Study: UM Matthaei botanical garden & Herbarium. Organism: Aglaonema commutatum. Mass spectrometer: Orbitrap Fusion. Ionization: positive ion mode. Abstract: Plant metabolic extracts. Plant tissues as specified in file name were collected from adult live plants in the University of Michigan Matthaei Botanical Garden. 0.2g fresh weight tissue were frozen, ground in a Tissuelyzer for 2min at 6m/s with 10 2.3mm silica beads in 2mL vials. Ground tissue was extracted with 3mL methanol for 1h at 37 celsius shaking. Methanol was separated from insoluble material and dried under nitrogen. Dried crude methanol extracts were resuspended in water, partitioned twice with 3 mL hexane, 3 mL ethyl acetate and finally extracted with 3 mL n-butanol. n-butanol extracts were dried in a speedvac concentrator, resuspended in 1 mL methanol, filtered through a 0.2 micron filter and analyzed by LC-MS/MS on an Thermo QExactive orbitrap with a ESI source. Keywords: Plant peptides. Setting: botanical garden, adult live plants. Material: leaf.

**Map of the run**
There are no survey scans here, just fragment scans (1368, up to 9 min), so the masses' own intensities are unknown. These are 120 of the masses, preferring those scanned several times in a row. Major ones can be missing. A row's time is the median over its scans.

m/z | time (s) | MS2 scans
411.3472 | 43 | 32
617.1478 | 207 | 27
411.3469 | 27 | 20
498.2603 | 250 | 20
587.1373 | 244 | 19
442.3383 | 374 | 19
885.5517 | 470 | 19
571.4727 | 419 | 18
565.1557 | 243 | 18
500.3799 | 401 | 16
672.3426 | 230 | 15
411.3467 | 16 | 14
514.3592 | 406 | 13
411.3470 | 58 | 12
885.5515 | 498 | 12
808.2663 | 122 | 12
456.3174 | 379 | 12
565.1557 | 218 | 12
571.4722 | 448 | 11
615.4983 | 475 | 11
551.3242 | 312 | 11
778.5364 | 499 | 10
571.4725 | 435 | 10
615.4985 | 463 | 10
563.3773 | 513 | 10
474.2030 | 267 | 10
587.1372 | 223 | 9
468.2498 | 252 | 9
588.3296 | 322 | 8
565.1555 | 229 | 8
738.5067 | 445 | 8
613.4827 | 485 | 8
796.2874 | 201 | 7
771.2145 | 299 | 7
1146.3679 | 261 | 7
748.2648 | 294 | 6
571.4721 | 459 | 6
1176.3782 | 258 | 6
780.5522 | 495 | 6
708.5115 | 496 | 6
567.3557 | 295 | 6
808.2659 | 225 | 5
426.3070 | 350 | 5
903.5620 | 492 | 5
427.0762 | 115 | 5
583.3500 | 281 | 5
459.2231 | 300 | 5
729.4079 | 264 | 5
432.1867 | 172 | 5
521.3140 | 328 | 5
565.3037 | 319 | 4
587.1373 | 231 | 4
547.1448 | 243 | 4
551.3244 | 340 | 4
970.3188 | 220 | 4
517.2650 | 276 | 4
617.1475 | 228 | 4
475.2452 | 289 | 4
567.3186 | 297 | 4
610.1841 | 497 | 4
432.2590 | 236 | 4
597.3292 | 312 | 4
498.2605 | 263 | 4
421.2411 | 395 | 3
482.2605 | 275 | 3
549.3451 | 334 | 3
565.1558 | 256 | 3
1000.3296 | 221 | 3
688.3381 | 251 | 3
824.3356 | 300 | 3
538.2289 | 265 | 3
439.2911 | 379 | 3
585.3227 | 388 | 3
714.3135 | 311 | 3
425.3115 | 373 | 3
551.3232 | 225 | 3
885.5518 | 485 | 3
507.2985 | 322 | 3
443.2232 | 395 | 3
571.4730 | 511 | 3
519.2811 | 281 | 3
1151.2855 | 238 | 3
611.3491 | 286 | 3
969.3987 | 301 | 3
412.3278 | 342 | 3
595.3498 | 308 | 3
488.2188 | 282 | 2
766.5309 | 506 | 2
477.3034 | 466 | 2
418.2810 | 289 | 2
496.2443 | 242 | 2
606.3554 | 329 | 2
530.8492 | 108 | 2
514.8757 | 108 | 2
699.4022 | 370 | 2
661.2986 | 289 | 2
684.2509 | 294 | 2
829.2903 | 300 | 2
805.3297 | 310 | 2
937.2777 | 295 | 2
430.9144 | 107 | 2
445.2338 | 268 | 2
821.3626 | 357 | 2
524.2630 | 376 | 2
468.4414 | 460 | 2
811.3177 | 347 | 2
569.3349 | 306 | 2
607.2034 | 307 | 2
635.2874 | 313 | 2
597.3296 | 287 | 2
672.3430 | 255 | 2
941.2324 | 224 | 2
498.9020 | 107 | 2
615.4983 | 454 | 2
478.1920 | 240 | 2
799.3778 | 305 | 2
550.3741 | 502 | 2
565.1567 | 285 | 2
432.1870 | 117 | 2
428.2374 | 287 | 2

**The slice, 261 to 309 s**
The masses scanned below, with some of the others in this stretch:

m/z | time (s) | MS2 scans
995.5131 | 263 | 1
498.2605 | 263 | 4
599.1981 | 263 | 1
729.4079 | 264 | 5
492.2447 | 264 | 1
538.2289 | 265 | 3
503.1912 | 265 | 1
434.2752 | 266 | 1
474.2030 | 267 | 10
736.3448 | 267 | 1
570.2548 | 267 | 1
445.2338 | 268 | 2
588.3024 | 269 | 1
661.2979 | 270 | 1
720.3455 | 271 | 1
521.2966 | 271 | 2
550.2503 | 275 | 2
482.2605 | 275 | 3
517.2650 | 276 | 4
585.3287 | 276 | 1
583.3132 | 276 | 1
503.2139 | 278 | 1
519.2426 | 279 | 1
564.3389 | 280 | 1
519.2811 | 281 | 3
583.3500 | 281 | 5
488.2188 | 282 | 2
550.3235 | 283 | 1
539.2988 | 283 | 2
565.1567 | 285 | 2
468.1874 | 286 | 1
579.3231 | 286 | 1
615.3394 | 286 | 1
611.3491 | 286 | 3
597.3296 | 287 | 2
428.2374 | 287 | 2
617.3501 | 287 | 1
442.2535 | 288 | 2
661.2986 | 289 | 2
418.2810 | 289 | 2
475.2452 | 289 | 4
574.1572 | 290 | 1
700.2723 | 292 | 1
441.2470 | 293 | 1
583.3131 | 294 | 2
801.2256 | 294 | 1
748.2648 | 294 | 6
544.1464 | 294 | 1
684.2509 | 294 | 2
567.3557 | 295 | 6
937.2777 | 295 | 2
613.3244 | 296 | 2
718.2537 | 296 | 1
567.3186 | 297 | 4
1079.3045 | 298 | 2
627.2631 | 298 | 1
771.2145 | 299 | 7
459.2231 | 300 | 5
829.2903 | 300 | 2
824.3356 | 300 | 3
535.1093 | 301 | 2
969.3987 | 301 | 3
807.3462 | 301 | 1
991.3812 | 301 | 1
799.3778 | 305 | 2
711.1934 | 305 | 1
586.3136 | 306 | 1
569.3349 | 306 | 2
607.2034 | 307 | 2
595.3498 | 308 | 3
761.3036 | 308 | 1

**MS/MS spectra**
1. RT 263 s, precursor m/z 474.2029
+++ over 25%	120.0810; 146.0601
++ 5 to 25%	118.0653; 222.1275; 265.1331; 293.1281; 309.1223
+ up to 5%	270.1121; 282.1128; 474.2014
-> Ion C27H28N3O5+, likely [M+H]+ of C27H27N3O5; structure open. Estimated probability 0.73. Class: Carboxylic acids and derivatives.
Peak formulas, by exact mass: 118.0653: C8H8N+ | 120.0810: C8H10N+ | 146.0601: C9H8NO+ | 222.1275: C16H16N+ | 265.1331: C17H17N2O+ | 270.1121: C16H16NO3+ | 282.1128: C17H16NO3+ (C10H12N2O2 lost) | 293.1281: C18H17N2O2+ (C9H11NO3 lost) | 309.1223: C18H17N2O3+ (C9H11NO2 lost) | 474.2014: C27H28N3O5+ (precursor)

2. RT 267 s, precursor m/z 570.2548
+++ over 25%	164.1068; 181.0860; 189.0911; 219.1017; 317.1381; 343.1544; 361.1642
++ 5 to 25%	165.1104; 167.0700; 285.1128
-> The ion is C27H40NO12+. Estimated probability 1.00.
Peak formulas, by exact mass: 164.1068: C10H14NO+ | 167.0700: C9H11O3+ | 181.0860: C10H13O3+ | 189.0911: C12H13O2+ | 219.1017: C13H15O3+ | 285.1128: C17H17O4+ | 317.1381: C18H21O5+ | 343.1544: C20H23O5+ | 361.1642: C20H25O6+

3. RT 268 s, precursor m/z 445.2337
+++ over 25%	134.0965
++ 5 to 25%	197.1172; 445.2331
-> Ranked ion formulas (unconfirmed): C24H33N2O6+ 0.59. Top candidate: [M+H]+ of C24H32N2O6. Assuming C24H33N2O6+: peaks explained: 197.1172 C11H17O3+, 134.0965 C9H12N+. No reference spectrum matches.

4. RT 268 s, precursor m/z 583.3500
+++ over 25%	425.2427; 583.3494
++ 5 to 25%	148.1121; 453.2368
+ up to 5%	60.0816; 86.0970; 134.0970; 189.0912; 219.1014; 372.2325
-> Fragments with one fitting formula: 148.1121 C10H14N+, 134.0970 C9H12N+, 86.0970 C5H12N+, 60.0816 C3H10N+. Formula: undetermined. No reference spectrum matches.

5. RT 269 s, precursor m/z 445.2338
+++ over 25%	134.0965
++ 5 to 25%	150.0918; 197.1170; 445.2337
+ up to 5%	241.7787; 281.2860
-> Ranked ion formulas (unconfirmed): C24H33N2O6+ 0.53. Top candidate: [M+H]+ of C24H32N2O6. Assuming C24H33N2O6+: fragments: 197.1170 C11H17O3+, 150.0918 C9H12NO+, 134.0965 C9H12N+. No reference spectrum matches.

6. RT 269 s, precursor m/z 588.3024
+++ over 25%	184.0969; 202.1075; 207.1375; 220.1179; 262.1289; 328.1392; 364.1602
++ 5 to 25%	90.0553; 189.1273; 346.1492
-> The ion is C28H46NO12+. Estimated probability 0.95.
Peak formulas, by exact mass: 90.0553: C3H8NO2+ | 184.0969: C9H14NO3+ | 189.1273: C13H17O+ | 202.1075: C9H16NO4+ | 207.1375: C13H19O2+ | 220.1179: C9H18NO5+ | 262.1289: C11H20NO6+ | 328.1392: C15H22NO7+ | 346.1492: C15H24NO8+ | 364.1602: C15H26NO9+

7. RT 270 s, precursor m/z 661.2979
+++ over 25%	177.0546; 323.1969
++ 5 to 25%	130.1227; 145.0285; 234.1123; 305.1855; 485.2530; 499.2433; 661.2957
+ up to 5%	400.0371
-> Neutral losses: C6H10O5 to 499.2433. Ranked ion formulas (unconfirmed): C33H45N2O12+ 0.19. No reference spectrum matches.

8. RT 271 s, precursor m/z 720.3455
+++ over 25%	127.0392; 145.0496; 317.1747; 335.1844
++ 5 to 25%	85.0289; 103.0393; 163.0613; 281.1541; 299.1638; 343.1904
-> Tentative composition C33H54NO16+. Estimated probability 0.54.
Peak formulas, by exact mass: 85.0289: C4H5O2+ | 103.0393: C4H7O3+ | 127.0392: C6H7O3+ | 145.0496: C6H9O4+ | 281.1541: C19H21O2+ | 299.1638: C19H23O3+ | 317.1747: C19H25O4+ | 335.1844: C19H27O5+ | 343.1904: C21H27O4+

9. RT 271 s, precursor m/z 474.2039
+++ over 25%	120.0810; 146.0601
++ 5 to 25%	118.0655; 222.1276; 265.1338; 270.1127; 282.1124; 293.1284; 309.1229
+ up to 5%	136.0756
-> Ion C27H28N3O5+, likely [M+H]+ of C27H27N3O5; structure open. Estimated probability 0.73. Class: Carboxylic acids and derivatives.
Peak formulas, by exact mass: 118.0655: C8H8N+ | 120.0810: C8H10N+ | 136.0756: C8H10NO+ | 146.0601: C9H8NO+ | 222.1276: C16H16N+ | 265.1338: C17H17N2O+ | 270.1127: C16H16NO3+ | 282.1124: C17H16NO3+ (C10H12N2O2 lost) | 293.1284: C18H17N2O2+ (C9H11NO3 lost) | 309.1229: C18H17N2O3+ (C9H11NO2 lost)

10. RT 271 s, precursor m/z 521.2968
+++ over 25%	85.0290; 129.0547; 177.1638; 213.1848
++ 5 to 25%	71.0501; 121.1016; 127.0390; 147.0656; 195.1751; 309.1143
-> Ion C25H45O11+, likely [M+H]+ of C25H44O11; structure open. Estimated probability 0.72.
Peak formulas, by exact mass: 71.0501: C4H7O+ | 85.0290: C4H5O2+ | 121.1016: C9H13+ | 127.0390: C6H7O3+ | 129.0547: C6H9O3+ | 147.0656: C6H11O4+ | 177.1638: C13H21+ | 195.1751: C13H23O+ | 213.1848: C13H25O2+

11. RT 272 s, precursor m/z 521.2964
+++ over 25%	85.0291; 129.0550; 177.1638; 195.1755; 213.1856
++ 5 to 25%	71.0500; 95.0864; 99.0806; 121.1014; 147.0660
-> Tentative composition C25H45O11+. Estimated probability 0.79.
Peak formulas, by exact mass: 71.0500: C4H7O+ | 85.0291: C4H5O2+ | 95.0864: C7H11+ | 99.0806: C6H11O+ | 121.1014: C9H13+ | 129.0550: C6H9O3+ | 147.0660: C6H11O4+ | 177.1638: C13H21+ | 195.1755: C13H23O+ | 213.1856: C13H25O2+

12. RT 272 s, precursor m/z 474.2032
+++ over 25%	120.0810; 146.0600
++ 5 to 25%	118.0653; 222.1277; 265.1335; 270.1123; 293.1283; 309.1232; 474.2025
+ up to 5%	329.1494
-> Ion C27H28N3O5+, likely [M+H]+ of C27H27N3O5; structure open. Estimated probability 0.73.
Peak formulas, by exact mass: 118.0653: C8H8N+ | 120.0810: C8H10N+ | 146.0600: C9H8NO+ | 222.1277: C16H16N+ | 265.1335: C17H17N2O+ | 270.1123: C16H16NO3+ | 293.1283: C18H17N2O2+ (C9H11NO3 lost) | 309.1232: C18H17N2O3+ (C9H11NO2 lost) | 329.1494: C18H21N2O4+ (C9H7NO lost) | 474.2025: C27H28N3O5+ (precursor)

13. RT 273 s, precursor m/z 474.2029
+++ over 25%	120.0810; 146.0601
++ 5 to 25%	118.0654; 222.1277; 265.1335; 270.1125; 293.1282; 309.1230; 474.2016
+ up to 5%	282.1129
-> Ion C27H28N3O5+, likely [M+H]+ of C27H27N3O5; structure open. Estimated probability 0.73. Class: Carboxylic acids and derivatives.
Peak formulas, by exact mass: 118.0654: C8H8N+ | 120.0810: C8H10N+ | 146.0601: C9H8NO+ | 222.1277: C16H16N+ | 265.1335: C17H17N2O+ | 270.1125: C16H16NO3+ | 282.1129: C17H16NO3+ (C10H12N2O2 lost) | 293.1282: C18H17N2O2+ (C9H11NO3 lost) | 309.1230: C18H17N2O3+ (C9H11NO2 lost) | 474.2016: C27H28N3O5+ (precursor)

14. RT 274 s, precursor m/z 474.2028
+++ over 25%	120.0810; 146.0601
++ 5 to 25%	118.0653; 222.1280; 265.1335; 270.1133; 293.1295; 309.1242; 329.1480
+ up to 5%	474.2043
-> Ion C27H28N3O5+, likely [M+H]+ of C27H27N3O5; structure open. Estimated probability 0.73. Class: Carboxylic acids and derivatives.
Peak formulas, by exact mass: 118.0653: C8H8N+ | 120.0810: C8H10N+ | 146.0601: C9H8NO+ | 222.1280: C16H16N+ | 265.1335: C17H17N2O+ | 270.1133: C16H16NO3+ | 293.1295: C18H17N2O2+ (C9H11NO3 lost) | 309.1242: C18H17N2O3+ (C9H11NO2 lost) | 329.1480: C18H21N2O4+ (C9H7NO lost) | 474.2043: C27H28N3O5+ (precursor)

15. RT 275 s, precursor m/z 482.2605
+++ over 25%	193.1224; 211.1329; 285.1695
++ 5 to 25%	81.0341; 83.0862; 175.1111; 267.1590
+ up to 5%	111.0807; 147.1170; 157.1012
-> Ion C21H40NO11+, likely [M+NH4]+ of C21H36O11; structure open. Estimated probability 0.97.
Peak formulas, by exact mass: 81.0341: C5H5O+ | 83.0862: C6H11+ | 175.1111: C12H15O+ | 193.1224: C12H17O2+ | 211.1329: C12H19O3+ | 285.1695: C15H25O5+ (C6H15NO6 lost)

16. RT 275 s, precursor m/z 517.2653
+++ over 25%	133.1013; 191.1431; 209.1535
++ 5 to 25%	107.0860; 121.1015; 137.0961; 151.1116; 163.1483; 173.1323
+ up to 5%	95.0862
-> Tentatively Eriojaposide B, CC1=CC(=O)CC(C)(C)C1C=CC(C)OC1OC(COC2OC(C)C(O)C(O)C2O)C(O)C(O)C1O or a related isomer (C25H40O11, [M+H]+). Estimated probability 0.51. Class: Fatty Acyls.
Peak formulas, by exact mass: 95.0862: C7H11+ | 107.0860: C8H11+ | 121.1015: C9H13+ | 133.1013: C10H13+ | 137.0961: C9H13O+ | 151.1116: C10H15O+ | 163.1483: C12H19+ | 173.1323: C13H17+ | 191.1431: C13H19O+ | 209.1535: C13H21O2+

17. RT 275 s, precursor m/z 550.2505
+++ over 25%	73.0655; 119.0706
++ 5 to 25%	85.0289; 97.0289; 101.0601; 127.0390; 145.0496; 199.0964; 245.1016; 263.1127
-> Ion C24H40NO13+, likely [M+NH4]+ of C24H36O13; structure open. Estimated probability 0.99.
Peak formulas, by exact mass: 73.0655: C4H9O+ | 85.0289: C4H5O2+ | 97.0289: C5H5O2+ | 101.0601: C5H9O2+ | 119.0706: C5H11O3+ | 127.0390: C6H7O3+ | 145.0496: C6H9O4+ | 199.0964: C10H15O4+ | 245.1016: C11H17O6+ | 263.1127: C11H19O7+

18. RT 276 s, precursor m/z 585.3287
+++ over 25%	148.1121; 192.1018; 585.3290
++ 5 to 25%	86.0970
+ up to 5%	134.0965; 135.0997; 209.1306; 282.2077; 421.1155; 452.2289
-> Fragments with one fitting formula: 148.1121 C10H14N+, 86.0970 C5H12N+. Formula: undetermined. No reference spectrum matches.

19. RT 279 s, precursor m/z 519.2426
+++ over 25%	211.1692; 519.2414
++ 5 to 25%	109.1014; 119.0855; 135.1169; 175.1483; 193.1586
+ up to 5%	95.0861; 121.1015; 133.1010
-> Ion C24H39O12+, likely [M+H]+ of C24H38O12; structure open. Estimated probability 0.83. Class: Fatty Acyls.
Peak formulas, by exact mass: 95.0861: C7H11+ | 109.1014: C8H13+ | 119.0855: C9H11+ | 133.1010: C10H13+ | 135.1169: C10H15+ | 175.1483: C13H19+ | 193.1586: C13H21O+ | 211.1692: C13H23O2+ | 519.2414: C24H39O12+ (precursor)

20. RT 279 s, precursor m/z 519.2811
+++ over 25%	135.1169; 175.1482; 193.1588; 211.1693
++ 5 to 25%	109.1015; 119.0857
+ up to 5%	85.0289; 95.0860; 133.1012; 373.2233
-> Ion C25H43O11+, likely [M+H]+ of C25H42O11; structure open. Estimated probability 0.94. Class: Fatty Acyls.
Peak formulas, by exact mass: 109.1015: C8H13+ | 119.0857: C9H11+ | 133.1012: C10H13+ | 135.1169: C10H15+ | 175.1482: C13H19+ | 193.1588: C13H21O+ | 211.1693: C13H23O2+

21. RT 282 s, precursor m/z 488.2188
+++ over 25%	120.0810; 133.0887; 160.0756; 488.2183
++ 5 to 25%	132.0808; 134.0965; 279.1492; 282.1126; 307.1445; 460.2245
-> The ion is C28H30N3O5+. Estimated probability 0.97. Class: Carboxylic acids and derivatives.
Peak formulas, by exact mass: 120.0810: C8H10N+ | 132.0808: C9H10N+ | 134.0965: C9H12N+ | 160.0756: C10H10NO+ | 279.1492: C18H19N2O+ | 282.1126: C17H16NO3+ | 307.1445: C19H19N2O2+ (C9H11NO3 lost) | 460.2245: C27H30N3O4+ (CO lost) | 488.2183: C28H30N3O5+ (precursor)

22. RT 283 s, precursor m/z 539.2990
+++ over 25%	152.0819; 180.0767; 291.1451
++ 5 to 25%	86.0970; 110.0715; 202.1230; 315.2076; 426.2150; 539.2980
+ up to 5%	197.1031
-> Tentative composition C28H39N6O5+. Estimated probability 0.59. Class: Carboxylic acids and derivatives.
Peak formulas, by exact mass: 86.0970: C5H12N+ | 110.0715: C5H8N3+ | 152.0819: C7H10N3O+ | 180.0767: C8H10N3O2+ | 197.1031: C8H13N4O2+ | 202.1230: C13H16NO+ | 291.1451: C14H19N4O3+ | 315.2076: C19H27N2O2+ | 426.2150: C22H28N5O4+ (C6H11NO lost) | 539.2980: C28H39N6O5+ (precursor)

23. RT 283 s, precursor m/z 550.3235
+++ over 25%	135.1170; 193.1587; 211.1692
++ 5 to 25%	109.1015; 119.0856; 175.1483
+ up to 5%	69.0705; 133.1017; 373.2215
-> Ion C26H48NO11+, likely [M+NH4]+ of C26H44O11; structure open. Estimated probability 0.96. Class: Fatty Acyls.
Peak formulas, by exact mass: 109.1015: C8H13+ | 119.0856: C9H11+ | 135.1170: C10H15+ | 175.1483: C13H19+ | 193.1587: C13H21O+ | 211.1692: C13H23O2+

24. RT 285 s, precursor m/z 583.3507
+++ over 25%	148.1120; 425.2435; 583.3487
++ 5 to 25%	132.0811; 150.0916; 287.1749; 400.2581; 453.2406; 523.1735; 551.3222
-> Ion C32H47N4O6+, likely [M+H]+ of C32H46N4O6; structure open. Estimated probability 0.91. Class: Carboxylic acids and derivatives.
Peak formulas, by exact mass: 132.0811: C9H10N+ | 148.1120: C10H14N+ | 150.0916: C9H12NO+ | 287.1749: C17H23N2O2+ | 400.2581: C23H34N3O3+ (C9H13NO3 lost) | 425.2435: C25H33N2O4+ (C7H14N2O2 lost) | 551.3222: C31H43N4O5+ (CH4O lost) | 583.3487: C32H47N4O6+ (precursor)

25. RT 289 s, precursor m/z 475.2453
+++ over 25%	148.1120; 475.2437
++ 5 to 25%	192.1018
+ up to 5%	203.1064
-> Tentative composition C26H31N6O3+. Estimated probability 0.51.
Peak formulas, by exact mass: 148.1120: C10H14N+ | 192.1018: C11H14NO2+ | 475.2437: C26H31N6O3+ (precursor)

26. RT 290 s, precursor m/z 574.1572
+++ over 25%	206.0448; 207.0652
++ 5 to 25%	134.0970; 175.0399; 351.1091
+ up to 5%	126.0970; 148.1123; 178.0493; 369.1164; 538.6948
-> Ion C27H28NO13+, likely [M+H]+ of C27H27NO13; structure open. Estimated probability 0.98. Class: Organooxygen compounds.
Peak formulas, by exact mass: 134.0970: C9H12N+ | 148.1123: C10H14N+ | 175.0399: C10H7O3+ | 206.0448: C10H8NO4+ | 207.0652: C11H11O4+ | 351.1091: C17H19O8+

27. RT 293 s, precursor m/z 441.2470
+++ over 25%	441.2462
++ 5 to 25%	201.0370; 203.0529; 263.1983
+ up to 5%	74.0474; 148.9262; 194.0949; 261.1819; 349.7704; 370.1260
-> Ion C21H38NaO8+, likely [M+Na]+ of C21H38O8; structure open. Estimated probability 0.97.
Peak formulas, by exact mass: 201.0370: C6H10NaO6+ | 203.0529: C6H12NaO6+ | 261.1819: C15H26NaO2+ (C6H12O6 lost) | 263.1983: C15H28NaO2+ (C6H10O6 lost) | 441.2462: C21H38NaO8+ (precursor)

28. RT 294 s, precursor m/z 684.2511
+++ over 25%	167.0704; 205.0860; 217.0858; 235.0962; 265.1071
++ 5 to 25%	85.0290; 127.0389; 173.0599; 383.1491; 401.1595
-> Ion C31H42NO16+, likely [M+NH4]+ of C31H38O16; structure open. Estimated probability 0.99.
Structure candidates for C31H38O16 [M+NH4]+, most likely first: COc1cc(C2OCC3C(c4cc(OC)c(OC5OC(COC(=O)CC(=O)O)C(O)C(O)C5O)c(OC)c4)OCC23)cc(OC)c1O (in silico), p=22% | not listed, p=78%
Peak formulas, by exact mass: 85.0290: C4H5O2+ | 127.0389: C6H7O3+ | 167.0704: C9H11O3+ | 173.0599: C11H9O2+ | 205.0860: C12H13O3+ | 217.0858: C13H13O3+ | 235.0962: C13H15O4+ | 265.1071: C14H17O5+ | 383.1491: C22H23O6+ | 401.1595: C22H25O7+

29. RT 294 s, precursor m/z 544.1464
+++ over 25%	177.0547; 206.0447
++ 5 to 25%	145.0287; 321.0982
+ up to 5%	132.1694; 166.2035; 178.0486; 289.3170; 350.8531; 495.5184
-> Ion C26H26NO12+, likely [M+H]+ of C26H25NO12; structure open. Estimated probability 0.96.
Peak formulas, by exact mass: 145.0287: C9H5O2+ | 177.0547: C10H9O3+ | 206.0447: C10H8NO4+ | 321.0982: C16H17O7+

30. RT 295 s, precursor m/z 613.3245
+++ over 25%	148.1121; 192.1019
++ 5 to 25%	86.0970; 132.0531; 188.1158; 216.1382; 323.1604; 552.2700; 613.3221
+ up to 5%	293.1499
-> Tentative composition C32H45N4O8+. Estimated probability 0.58. Class: Carboxylic acids and derivatives.
Peak formulas, by exact mass: 86.0970: C5H12N+ | 148.1121: C10H14N+ | 192.1019: C11H14NO2+ | 216.1382: C14H18NO+ | 293.1499: C15H21N2O4+ | 323.1604: C16H23N2O5+ | 552.2700: C30H38N3O7+ (C2H7NO lost) | 613.3221: C32H45N4O8+ (precursor)

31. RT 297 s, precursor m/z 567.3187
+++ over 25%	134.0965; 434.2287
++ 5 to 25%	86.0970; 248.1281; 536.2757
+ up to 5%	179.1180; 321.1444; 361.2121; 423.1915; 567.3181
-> Ion C31H43N4O6+, likely [M+H]+ of C31H42N4O6; structure open. Estimated probability 0.99.
Structure candidates for C31H42N4O6 [M+H]+, most likely first: CNC(Cc1ccccc1)C(=O)NC1C(=O)NC(CC(C)C)C(=O)NC(C(=O)O)Cc2ccc(cc2)OC1C(C)C (in silico), p=12% | CCC(C)C1NC(=O)C(NC(=O)C(Cc2ccccc2)NC)C(C(C)C)Oc2ccc(cc2)CC(C(=O)O)NC1=O (in silico), p=8% | not listed, p=80%
Peak formulas, by exact mass: 86.0970: C5H12N+ | 134.0965: C9H12N+ | 248.1281: C14H18NO3+ | 321.1444: C16H21N2O5+ | 423.1915: C24H27N2O5+ (C7H16N2O lost) | 434.2287: C22H32N3O6+ (C9H11N lost) | 536.2757: C30H38N3O6+ (CH5N lost) | 567.3181: C31H43N4O6+ (precursor)

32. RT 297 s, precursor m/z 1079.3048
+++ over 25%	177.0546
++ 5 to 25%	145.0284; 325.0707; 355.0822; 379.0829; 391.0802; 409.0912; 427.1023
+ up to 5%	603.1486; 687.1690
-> Ion C52H55O25+, likely [M+H]+ of C52H54O25; structure open. Estimated probability 0.88. Class: Flavonoids.
Peak formulas, by exact mass: 145.0284: C9H5O2+ | 177.0546: C10H9O3+ | 325.0707: C18H13O6+ | 355.0822: C19H15O7+ | 379.0829: C21H15O7+ | 391.0802: C22H15O7+ | 409.0912: C22H17O8+ | 427.1023: C22H19O9+ | 603.1486: C32H27O12+ | 687.1690: C36H31O14+

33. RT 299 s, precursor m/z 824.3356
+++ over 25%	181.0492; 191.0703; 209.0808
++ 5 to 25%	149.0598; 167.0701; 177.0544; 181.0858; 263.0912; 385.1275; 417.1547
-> Ion C39H54NO18+, likely [M+NH4]+ of C39H50O18; structure open. Estimated probability 0.98.
Structure candidates for C39H50O18 [M+NH4]+, most likely first: COc1cc(C2OCC3C(c4cc(OC)c(OC(CO)C(O)c5cc(OC)c(OC6OC(CO)C(O)C(O)C6O)c(OC)c5)c(OC)c4)OCC23)cc(OC)c1O, p=9% | COc1cc(C(O)C(CO)Oc2c(OC)cc(C3OCC4C(c5cc(OC)c(OC6OC(CO)C(O)C(O)C6O)c(OC)c5)OCC34)cc2OC)cc(OC)c1O, p=7% | not listed, p=84%
Peak formulas, by exact mass: 149.0598: C9H9O2+ | 167.0701: C9H11O3+ | 177.0544: C10H9O3+ | 181.0492: C9H9O4+ | 181.0858: C10H13O3+ | 191.0703: C11H11O3+ | 209.0808: C11H13O4+ | 263.0912: C14H15O5+ | 385.1275: C21H21O7+ | 417.1547: C22H25O8+

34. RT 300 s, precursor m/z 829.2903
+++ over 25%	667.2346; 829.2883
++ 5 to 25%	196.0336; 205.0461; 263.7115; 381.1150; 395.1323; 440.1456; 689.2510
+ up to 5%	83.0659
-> Comes out with scan 33, and the two masses fit one molecule, C39H50O18, as [M+NH4]+ there and [M+Na]+ here. That would make the ion C39H50NaO18+.
Structure candidates for C39H50O18 [M+Na]+, most likely first: COc1cc(C2OCC3C(c4cc(OC)c(OC(CO)C(O)c5cc(OC)c(OC6OC(CO)C(O)C(O)C6O)c(OC)c5)c(OC)c4)OCC23)cc(OC)c1O, p=29% | COc1cc(C(O)C(CO)Oc2c(OC)cc(C3OCC4C(c5cc(OC)c(OC6OC(CO)C(O)C(O)C6O)c(OC)c5)OCC34)cc2OC)cc(OC)c1O, p=7% | COc1cc(C2OCC3C(c4cc(OC)c(OC(CO)C(O)c5ccc(OC)c(OC6OC(CO)C(O)C(O)C6O)c5OC)c(OC)c4)OCC23)cc(OC)c1O (in silico), p=3% | not listed, p=61%
Peak formulas, by exact mass: 205.0461: C9H10NaO4+ | 381.1150: C16H22NaO9+ | 667.2346: C33H40NaO13+ (C6H10O5 lost) | 829.2883: C39H50NaO18+ (precursor)

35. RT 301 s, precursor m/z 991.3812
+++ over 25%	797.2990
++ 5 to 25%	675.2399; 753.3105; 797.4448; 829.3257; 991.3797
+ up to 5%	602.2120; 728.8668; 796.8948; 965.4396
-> Ion C47H60N4NaO18+, likely [M+Na]+ of C47H60N4O18; structure open. Estimated probability 0.82. Class: Tetrapyrroles and derivatives. This ion alone may not settle the call.

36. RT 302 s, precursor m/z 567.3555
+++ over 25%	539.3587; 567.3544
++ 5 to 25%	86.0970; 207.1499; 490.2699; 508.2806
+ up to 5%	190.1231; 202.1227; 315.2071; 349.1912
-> Neutral losses: CO to 539.3587, C3H9N to 508.2806. Fragments with one fitting formula: 86.0970 C5H12N+. Commonly read as 86.0970 (leucine or isoleucine immonium), though other structures fit. Formula: undetermined. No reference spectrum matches.

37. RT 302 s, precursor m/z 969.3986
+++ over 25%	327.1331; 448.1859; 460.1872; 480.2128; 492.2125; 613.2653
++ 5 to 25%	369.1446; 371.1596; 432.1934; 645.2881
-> Appears at about the same time as scan 35, and together they fit one molecule, C47H60N4O18, as [M+Na]+ there and [M+H]+ here. That would make the ion C47H61N4O18+.
Structure candidates for C47H60N4O18 [M+H]+, most likely first: C=CC1=C(C)C(Cc2[nH]c(C3c4[nH]c(Cc5[nH]c(C=O)c(C)c5CCOC5OC(COC6OC(CO)C(O)C(O)C6O)C(O)C(O)C5O)c(C)c4C(=O)C3C(=O)OC)c(CCC(=O)O)c2C)NC1=O (in silico), p=4% | C=CC1=C(C)C(Cc2[nH]c(C3c4[nH]c(Cc5[nH]c(C=O)c(C)c5CCOC5OC(CO)C(O)C(O)C5OC5OC(CO)C(O)C(O)C5O)c(C)c4C(=O)C3C(=O)OC)c(CCC(=O)O)c2C)NC1=O (in silico), p=3% | C=CC1=C(C)C(Cc2[nH]c(C3c4[nH]c(Cc5[nH]c(C=O)c(C)c5CCOC5OC(CO)C(O)C(O)C5O)c(C)c4C(=O)C3C(=O)OC)c(CCC(=O)OC3OC(CO)C(O)C(O)C3O)c2C)NC1=O (in silico), p=3% | not listed, p=90%
Peak formulas, by exact mass: 327.1331: C18H19N2O4+ | 369.1446: C20H21N2O5+ | 371.1596: C20H23N2O5+ | 448.1859: C25H26N3O5+ | 460.1872: C26H26N3O5+ | 480.2128: C26H30N3O6+ | 492.2125: C27H30N3O6+

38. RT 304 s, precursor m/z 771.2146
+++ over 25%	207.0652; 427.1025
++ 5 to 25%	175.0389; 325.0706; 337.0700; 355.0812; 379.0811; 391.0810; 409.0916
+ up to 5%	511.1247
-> The ion is C37H39O18+. Estimated probability 1.00. Class: Flavonoids.
Peak formulas, by exact mass: 175.0389: C10H7O3+ | 207.0652: C11H11O4+ | 325.0706: C18H13O6+ | 337.0700: C19H13O6+ | 355.0812: C19H15O7+ | 379.0811: C21H15O7+ | 391.0810: C22H15O7+ | 409.0916: C22H17O8+ | 427.1025: C22H19O9+

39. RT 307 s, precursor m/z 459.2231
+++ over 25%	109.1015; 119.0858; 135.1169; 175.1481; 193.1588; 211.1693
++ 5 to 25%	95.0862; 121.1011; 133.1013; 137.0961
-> Tentatively CC1=CC(=O)CC(C)(C)C1CCC(C)OC1OC(COC(=O)CC(=O)O)C(O)C(O)C1O or a related isomer (C22H34O10, [M+H]+). Estimated probability 0.70. Class: Fatty Acyls.
Peak formulas, by exact mass: 95.0862: C7H11+ | 109.1015: C8H13+ | 119.0858: C9H11+ | 121.1011: C9H13+ | 133.1013: C10H13+ | 135.1169: C10H15+ | 137.0961: C9H13O+ | 175.1481: C13H19+ | 193.1588: C13H21O+ | 211.1693: C13H23O2+

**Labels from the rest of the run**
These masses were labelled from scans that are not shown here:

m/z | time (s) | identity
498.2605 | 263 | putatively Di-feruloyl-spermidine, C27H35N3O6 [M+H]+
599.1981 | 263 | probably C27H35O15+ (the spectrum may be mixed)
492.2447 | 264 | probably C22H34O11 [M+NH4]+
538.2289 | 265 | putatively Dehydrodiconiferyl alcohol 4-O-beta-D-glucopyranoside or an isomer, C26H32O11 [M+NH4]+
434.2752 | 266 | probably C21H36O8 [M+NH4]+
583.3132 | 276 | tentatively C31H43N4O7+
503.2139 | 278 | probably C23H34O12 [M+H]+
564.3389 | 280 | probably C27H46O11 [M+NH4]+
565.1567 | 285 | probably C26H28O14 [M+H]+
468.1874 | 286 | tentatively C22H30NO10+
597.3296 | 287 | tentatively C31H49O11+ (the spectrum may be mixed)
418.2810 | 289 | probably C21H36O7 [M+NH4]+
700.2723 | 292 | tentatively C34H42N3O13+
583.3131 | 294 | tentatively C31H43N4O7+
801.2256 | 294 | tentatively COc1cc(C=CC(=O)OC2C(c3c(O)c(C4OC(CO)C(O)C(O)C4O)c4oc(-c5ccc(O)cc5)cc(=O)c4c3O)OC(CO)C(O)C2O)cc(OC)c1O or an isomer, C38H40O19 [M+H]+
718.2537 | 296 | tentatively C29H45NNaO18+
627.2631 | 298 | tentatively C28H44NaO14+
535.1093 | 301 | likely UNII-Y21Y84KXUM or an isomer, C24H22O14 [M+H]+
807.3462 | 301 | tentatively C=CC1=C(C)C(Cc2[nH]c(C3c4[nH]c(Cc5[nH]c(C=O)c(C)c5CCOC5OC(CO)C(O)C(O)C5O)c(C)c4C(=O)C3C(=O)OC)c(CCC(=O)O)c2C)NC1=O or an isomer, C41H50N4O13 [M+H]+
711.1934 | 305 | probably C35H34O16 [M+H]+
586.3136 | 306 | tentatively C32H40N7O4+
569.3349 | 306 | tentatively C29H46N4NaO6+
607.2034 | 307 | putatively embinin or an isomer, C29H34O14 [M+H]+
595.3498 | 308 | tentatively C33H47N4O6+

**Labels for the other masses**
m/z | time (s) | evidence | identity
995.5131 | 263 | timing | probably [2M+H]+ of the molecule that gives 498.2605 (putatively Di-feruloyl-spermidine)
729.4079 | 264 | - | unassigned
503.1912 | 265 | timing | probably [M+H-H2O]+ of the molecule that gives 538.2289 (C26H32O11)
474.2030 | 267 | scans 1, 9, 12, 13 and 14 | probably C27H27N3O5 [M+H]+
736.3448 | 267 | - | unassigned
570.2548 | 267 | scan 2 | C27H40NO12+
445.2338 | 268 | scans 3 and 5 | unassigned
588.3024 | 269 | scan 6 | C28H46NO12+
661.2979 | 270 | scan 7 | unassigned
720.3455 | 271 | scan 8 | tentatively C33H54NO16+
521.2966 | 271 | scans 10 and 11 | probably C25H44O11 [M+H]+
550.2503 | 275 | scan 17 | probably C24H36O13 [M+NH4]+
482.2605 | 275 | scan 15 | probably C21H36O11 [M+NH4]+
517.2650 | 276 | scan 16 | tentatively Eriojaposide B or an isomer, C25H40O11 [M+H]+
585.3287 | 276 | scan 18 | unassigned
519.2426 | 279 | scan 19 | probably C24H38O12 [M+H]+
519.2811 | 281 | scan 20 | probably C25H42O11 [M+H]+
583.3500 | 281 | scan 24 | probably C32H46N4O6 [M+H]+
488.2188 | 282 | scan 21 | C28H30N3O5+
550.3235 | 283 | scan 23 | probably C26H44O11 [M+NH4]+
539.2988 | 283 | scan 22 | tentatively C28H39N6O5+
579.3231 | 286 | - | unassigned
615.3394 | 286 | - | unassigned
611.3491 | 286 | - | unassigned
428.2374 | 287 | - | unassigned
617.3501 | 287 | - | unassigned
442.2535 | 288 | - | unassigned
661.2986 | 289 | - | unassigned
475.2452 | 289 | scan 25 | tentatively C26H31N6O3+
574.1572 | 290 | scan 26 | probably C27H27NO13 [M+H]+
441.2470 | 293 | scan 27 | probably C21H38O8 [M+Na]+
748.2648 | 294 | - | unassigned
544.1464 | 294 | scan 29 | probably C26H25NO12 [M+H]+
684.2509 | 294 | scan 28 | probably C31H38O16 [M+NH4]+
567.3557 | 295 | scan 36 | unassigned
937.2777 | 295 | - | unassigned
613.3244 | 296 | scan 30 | tentatively C32H45N4O8+
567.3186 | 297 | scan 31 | probably C31H42N4O6 [M+H]+
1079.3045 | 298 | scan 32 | probably C52H54O25 [M+H]+
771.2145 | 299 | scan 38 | C37H39O18+
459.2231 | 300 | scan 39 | tentatively CC1=CC(=O)CC(C)(C)C1CCC(C)OC1OC(COC(=O)CC(=O)O)C(O)C(O)C1O or an isomer, C22H34O10 [M+H]+
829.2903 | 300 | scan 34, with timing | probably [M+Na]+ of the molecule that gives 824.3356 (C39H50O18)
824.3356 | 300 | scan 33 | probably C39H50O18 [M+NH4]+
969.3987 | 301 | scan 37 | probably C47H60N4O18 [M+H]+
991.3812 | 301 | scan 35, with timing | probably [M+Na]+ of the molecule that gives 969.3987 (C47H60N4O18)
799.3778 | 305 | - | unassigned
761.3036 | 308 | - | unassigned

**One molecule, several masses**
- At 263 s, 2 masses probably come from one molecule, putatively Di-feruloyl-spermidine (C27H35N3O6): 498.2605 [M+H]+ and 995.5131 [2M+H]+.
- At 265 s, 2 masses probably come from one molecule, putatively Dehydrodiconiferyl alcohol 4-O-beta-D-glucopyranoside or an isomer (C26H32O11): 538.2289 [M+NH4]+ and 503.1912 [M+H-H2O]+.
- At 300 s, 2 masses probably come from one molecule, C39H50O18: 824.3356 [M+NH4]+ and 829.2903 [M+Na]+.
- At 301 s, 2 masses probably come from one molecule, C47H60N4O18: 969.3987 [M+H]+ and 991.3812 [M+Na]+.